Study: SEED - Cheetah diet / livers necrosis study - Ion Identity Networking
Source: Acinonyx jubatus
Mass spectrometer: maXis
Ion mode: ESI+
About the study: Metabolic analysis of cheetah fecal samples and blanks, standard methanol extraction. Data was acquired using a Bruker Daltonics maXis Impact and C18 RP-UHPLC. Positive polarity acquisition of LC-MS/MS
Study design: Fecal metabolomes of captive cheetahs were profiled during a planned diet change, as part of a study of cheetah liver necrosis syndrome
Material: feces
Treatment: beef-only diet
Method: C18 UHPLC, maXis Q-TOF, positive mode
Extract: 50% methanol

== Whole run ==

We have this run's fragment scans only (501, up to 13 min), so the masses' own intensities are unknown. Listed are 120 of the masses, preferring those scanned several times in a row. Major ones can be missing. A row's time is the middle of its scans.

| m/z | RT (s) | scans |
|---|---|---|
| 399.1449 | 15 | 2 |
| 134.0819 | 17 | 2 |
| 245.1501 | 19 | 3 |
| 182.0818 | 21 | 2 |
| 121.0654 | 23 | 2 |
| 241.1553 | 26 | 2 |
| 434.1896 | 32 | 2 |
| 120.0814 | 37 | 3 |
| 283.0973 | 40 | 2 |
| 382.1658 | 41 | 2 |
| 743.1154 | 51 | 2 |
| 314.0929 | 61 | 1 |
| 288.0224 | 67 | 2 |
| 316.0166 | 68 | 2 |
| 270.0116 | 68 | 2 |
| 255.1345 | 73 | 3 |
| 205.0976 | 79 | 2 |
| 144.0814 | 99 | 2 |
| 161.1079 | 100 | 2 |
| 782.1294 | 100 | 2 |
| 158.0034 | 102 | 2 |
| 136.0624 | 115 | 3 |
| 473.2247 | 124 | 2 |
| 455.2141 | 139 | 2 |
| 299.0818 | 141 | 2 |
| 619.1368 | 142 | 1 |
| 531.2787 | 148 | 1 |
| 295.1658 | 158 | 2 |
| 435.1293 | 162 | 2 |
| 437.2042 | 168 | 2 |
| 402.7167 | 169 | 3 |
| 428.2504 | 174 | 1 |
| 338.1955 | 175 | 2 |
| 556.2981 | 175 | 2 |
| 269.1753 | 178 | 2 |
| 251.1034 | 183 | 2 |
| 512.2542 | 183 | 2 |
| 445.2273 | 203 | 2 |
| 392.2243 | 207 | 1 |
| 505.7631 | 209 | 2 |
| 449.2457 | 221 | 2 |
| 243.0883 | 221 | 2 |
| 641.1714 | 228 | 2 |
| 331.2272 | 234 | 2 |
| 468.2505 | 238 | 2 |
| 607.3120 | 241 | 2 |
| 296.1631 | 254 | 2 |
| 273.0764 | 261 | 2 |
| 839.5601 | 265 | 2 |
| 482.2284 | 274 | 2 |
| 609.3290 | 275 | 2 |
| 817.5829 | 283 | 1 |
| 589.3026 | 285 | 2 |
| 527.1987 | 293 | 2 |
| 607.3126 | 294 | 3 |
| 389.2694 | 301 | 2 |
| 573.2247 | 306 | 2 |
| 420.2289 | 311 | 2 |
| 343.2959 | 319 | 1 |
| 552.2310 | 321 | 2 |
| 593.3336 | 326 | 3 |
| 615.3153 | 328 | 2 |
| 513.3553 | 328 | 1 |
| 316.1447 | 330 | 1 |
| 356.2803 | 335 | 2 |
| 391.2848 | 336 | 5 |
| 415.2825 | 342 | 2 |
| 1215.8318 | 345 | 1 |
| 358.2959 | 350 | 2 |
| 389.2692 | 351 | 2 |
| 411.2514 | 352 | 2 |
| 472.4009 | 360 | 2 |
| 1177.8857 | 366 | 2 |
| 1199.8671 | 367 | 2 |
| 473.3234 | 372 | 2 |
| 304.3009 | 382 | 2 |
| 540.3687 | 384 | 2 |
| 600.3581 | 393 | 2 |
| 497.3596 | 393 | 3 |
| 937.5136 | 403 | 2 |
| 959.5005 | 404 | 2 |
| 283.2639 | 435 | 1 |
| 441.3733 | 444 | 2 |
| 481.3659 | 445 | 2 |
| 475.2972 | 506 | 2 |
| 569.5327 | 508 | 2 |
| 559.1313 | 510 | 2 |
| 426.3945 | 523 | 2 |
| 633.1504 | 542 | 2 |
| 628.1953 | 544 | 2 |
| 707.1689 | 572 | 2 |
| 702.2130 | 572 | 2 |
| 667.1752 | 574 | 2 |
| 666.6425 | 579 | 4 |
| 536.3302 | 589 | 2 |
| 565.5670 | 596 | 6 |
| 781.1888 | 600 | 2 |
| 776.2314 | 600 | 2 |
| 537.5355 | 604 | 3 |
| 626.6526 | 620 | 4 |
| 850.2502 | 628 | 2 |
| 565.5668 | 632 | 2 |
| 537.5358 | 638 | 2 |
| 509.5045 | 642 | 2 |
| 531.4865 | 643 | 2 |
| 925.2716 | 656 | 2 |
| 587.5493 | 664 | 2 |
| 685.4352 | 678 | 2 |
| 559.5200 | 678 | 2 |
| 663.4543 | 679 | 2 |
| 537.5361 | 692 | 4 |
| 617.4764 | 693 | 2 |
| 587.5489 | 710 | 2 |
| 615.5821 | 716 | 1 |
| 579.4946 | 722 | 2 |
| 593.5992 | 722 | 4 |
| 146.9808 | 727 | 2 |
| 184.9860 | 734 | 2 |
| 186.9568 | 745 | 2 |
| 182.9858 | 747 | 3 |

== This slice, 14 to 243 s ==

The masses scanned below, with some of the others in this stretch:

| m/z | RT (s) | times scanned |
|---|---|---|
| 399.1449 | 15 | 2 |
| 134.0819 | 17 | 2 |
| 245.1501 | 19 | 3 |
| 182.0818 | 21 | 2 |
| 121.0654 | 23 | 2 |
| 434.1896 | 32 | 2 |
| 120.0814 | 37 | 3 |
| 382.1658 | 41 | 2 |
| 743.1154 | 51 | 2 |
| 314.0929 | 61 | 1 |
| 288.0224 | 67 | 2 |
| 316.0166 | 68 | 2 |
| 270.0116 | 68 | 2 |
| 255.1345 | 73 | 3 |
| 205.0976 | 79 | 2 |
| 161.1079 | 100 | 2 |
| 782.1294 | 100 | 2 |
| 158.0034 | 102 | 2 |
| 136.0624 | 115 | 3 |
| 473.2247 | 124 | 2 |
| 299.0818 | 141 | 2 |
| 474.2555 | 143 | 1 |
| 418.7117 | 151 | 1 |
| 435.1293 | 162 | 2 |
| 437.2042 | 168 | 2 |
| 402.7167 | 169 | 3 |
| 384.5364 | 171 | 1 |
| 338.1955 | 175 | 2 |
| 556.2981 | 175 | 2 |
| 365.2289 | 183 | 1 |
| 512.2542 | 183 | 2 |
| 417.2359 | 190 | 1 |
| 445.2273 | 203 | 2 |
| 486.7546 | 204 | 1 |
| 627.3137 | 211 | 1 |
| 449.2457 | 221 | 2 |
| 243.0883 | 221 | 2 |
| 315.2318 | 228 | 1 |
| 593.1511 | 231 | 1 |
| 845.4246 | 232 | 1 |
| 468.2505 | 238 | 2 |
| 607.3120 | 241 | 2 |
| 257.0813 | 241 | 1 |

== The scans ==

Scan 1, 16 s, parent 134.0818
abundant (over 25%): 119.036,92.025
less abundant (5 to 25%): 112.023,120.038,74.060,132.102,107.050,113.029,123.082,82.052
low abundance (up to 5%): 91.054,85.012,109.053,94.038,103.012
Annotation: Low-mass fragments fit 74.060 C3H8NO+. No formula scored well. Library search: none.

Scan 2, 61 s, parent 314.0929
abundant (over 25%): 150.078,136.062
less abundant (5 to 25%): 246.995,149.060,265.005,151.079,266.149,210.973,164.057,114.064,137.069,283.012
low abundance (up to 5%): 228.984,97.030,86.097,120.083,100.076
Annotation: No formula scored well. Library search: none.

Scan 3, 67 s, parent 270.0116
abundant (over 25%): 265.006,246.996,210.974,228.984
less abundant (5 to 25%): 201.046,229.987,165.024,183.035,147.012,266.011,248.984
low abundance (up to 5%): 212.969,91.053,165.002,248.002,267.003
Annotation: Likely metal adduct ion. Estimated probability 0.77.

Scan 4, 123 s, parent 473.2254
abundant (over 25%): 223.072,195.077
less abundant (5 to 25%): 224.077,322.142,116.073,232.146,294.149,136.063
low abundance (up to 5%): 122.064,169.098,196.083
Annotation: Formula candidates: C20H33N4O9+, score 0.09. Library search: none.

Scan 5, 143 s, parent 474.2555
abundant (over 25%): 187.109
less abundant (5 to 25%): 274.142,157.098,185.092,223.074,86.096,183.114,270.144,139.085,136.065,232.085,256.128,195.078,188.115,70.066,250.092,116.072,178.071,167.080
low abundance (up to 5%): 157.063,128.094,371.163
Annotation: Best ion formula, uncertain: C20H36N5O8+. This scan alone may not settle the call. Estimated probability 0.67.
Peak assignments: 70.066 C4H8N+; 86.096 C5H12N+; 116.072 C5H10NO2+; 157.098 C7H13N2O2+; 178.071 C6H12NO5+; 183.114 C9H15N2O2+; 185.092 C8H13N2O3+; 187.109 C8H15N2O3+; 188.115 C6H14N5O2+; 195.078 C9H11N2O3+; 232.085 C10H10N5O2+; 274.142 C11H20N3O5+

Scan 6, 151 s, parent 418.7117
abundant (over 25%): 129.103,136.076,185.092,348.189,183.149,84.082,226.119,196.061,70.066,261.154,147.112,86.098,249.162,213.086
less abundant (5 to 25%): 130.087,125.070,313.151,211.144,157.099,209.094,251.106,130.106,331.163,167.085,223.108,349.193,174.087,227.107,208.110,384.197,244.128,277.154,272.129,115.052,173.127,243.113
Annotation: Low-mass fragments fit 86.098 C5H12N+, 84.082 C5H10N+, 70.066 C4H8N+. No formula scored well. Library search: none.

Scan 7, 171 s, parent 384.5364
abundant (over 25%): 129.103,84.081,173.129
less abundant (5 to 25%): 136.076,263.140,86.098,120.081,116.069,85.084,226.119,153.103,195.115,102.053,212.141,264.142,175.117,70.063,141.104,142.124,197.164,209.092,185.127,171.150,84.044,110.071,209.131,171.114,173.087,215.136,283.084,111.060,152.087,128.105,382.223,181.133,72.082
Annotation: Low-mass fragments fit 153.103 C8H13N2O+, 142.124 C8H16NO+, 120.081 C8H10N+, 110.071 C5H8N3+, 86.098 C5H12N+, 84.081 C5H10N+, 84.044 C4H6NO+. No formula scored well. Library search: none.

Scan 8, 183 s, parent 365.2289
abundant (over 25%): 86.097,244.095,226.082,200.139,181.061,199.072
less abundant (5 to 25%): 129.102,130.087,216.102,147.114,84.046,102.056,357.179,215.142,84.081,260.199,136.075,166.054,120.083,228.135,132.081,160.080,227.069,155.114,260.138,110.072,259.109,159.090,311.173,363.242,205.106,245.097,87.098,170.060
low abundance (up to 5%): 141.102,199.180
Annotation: Low-mass fragments fit 132.081 C9H10N+, 102.056 C4H8NO2+, 86.097 C5H12N+, 84.081 C5H10N+, 84.046 C4H6NO+. No formula scored well. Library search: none.

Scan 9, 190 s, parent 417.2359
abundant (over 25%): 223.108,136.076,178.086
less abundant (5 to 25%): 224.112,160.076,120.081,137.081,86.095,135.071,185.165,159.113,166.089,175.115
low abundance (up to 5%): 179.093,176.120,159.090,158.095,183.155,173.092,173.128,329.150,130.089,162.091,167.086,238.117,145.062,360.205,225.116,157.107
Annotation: Low-mass fragments fit 136.076 C8H10NO+, 120.081 C8H10N+. No formula scored well. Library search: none.

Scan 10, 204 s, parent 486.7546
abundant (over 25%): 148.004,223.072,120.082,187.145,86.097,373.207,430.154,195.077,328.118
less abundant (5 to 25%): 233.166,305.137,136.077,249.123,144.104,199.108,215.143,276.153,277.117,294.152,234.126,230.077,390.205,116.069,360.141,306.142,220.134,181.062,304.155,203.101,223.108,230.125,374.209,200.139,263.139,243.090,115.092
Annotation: Low-mass fragments fit 136.077 C8H10NO+, 120.082 C8H10N+, 86.097 C5H12N+. No formula scored well. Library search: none.

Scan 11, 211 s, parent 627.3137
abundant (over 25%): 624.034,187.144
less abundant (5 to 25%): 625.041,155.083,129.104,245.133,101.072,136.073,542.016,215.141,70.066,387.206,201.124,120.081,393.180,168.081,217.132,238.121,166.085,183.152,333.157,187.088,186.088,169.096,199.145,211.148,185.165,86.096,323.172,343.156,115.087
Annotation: Low-mass fragments fit 120.081 C8H10N+, 115.087 C5H11N2O+, 101.072 C4H9N2O+, 86.096 C5H12N+, 70.066 C4H8N+. No formula scored well. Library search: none.

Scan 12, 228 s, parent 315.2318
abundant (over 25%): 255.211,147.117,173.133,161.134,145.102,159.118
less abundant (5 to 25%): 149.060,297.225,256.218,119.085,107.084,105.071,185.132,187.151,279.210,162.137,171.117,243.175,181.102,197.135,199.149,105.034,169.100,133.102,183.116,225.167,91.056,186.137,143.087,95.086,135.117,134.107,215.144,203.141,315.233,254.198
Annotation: Precursor loses 2 H2O to 279.210, C2H4O2 to 255.211. Low-mass fragments fit 173.133 C13H17+, 171.117 C13H15+, 159.118 C12H15+, 145.102 C11H13+, 143.087 C11H11+, 135.117 C10H15+, 133.102 C10H13+, 119.085 C9H11+, 95.086 C7H11+. No formula scored well. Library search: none.

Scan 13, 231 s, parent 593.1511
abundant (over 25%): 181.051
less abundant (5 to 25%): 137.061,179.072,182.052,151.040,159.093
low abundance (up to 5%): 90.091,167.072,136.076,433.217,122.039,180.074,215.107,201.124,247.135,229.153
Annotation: Best ion formula, uncertain: C27H29O15+. Estimated probability 0.53.
Peak assignments: 137.061 C8H9O2+; 151.040 C8H7O3+; 179.072 C10H11O3+; 181.051 C9H9O4+

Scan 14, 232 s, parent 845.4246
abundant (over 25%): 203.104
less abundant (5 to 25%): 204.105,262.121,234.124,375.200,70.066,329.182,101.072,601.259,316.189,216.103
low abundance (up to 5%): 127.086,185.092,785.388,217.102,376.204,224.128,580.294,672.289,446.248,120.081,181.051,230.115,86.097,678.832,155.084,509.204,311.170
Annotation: Best ion formula, uncertain: C46H58N6NaO8+. This ion alone may not settle the call. Estimated probability 0.55.
Peak assignments: 70.066 C4H8N+; 127.086 C4H12N2NaO+; 185.092 C8H13N2O3+; 216.103 C13H14NO2+; 234.124 C12H16N3O2+; 785.388 C45H54N4NaO7+

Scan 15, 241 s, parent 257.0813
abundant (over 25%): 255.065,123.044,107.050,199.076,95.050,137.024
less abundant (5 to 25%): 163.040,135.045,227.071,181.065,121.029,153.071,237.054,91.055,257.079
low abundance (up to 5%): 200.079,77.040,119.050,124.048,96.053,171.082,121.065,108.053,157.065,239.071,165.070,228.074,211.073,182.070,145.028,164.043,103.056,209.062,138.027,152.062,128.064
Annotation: [M+H]+ of C15H12O4, probably Dihydrodaidzein, O=C1c2ccc(O)cc2OCC1c1ccc(O)cc1. Estimated probability 0.78. Class: Isoflavonoids.
Candidates for C15H12O4 [M+H]+, with the chance of each: 0.78 Dihydrodaidzein, O=C1c2ccc(O)cc2OCC1c1ccc(O)cc1; 0.04 isoliquiritigenin, O=C(C=Cc1ccc(O)cc1)c1ccc(O)cc1O; 0.03 5-hydroxy-3-(4-hydroxyphenyl)-2,3-dihydrochromen-4-one, O=C1c2c(O)cccc2OCC1c1ccc(O)cc1; 0.15 none of these
Peak assignments: 77.040 C6H5+ phenyl; 91.055 C7H7+ benzyl/tropylium; 95.050 C6H7O+; 107.050 C7H7O+; 119.050 C8H7O+; 121.029 C7H5O2+; 123.044 C7H7O2+; 135.045 C8H7O2+; 137.024 C7H5O3+; 153.071 C12H9+; 163.040 C9H7O3+; 181.065 C13H9O+; 199.076 C13H11O2+; 227.071 C14H11O3+; 257.079 C15H13O4+ precursor

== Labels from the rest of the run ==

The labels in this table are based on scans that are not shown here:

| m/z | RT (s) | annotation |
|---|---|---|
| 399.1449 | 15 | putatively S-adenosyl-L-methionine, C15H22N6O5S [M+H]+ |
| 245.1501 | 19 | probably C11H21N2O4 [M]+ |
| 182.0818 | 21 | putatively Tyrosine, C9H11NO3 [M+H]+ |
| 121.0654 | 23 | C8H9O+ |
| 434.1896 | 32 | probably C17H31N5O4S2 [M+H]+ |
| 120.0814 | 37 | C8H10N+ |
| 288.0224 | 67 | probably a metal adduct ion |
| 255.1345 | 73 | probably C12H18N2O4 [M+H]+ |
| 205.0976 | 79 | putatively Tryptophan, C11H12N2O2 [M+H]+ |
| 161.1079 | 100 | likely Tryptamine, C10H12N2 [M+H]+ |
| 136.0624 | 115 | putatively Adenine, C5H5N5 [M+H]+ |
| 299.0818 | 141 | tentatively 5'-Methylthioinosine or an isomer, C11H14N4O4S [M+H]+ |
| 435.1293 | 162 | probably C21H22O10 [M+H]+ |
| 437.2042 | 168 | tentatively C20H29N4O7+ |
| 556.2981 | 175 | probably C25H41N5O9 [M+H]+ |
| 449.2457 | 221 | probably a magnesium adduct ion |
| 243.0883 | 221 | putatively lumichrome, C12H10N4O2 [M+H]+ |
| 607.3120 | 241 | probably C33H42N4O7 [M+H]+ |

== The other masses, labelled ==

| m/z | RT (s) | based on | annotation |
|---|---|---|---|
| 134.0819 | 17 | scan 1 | unknown |
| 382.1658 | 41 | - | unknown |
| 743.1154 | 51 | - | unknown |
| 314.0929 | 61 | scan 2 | unknown |
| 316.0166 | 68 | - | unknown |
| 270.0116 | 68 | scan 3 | probably a metal adduct ion |
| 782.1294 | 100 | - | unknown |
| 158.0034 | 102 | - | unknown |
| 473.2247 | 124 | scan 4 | unknown |
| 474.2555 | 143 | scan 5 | tentatively C20H36N5O8+ |
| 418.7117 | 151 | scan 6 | unknown |
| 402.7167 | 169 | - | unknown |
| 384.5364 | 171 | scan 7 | unknown |
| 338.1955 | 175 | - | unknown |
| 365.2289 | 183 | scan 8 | unknown |
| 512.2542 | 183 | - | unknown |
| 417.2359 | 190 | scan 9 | unknown |
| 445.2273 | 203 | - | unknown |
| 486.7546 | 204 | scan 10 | unknown |
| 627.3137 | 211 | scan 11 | unknown |
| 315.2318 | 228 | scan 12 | unknown |
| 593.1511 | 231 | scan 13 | tentatively C27H29O15+ |
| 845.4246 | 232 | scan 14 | tentatively C46H58N6NaO8+ |
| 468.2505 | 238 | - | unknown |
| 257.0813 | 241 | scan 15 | likely Dihydrodaidzein, C15H12O4 [M+H]+ |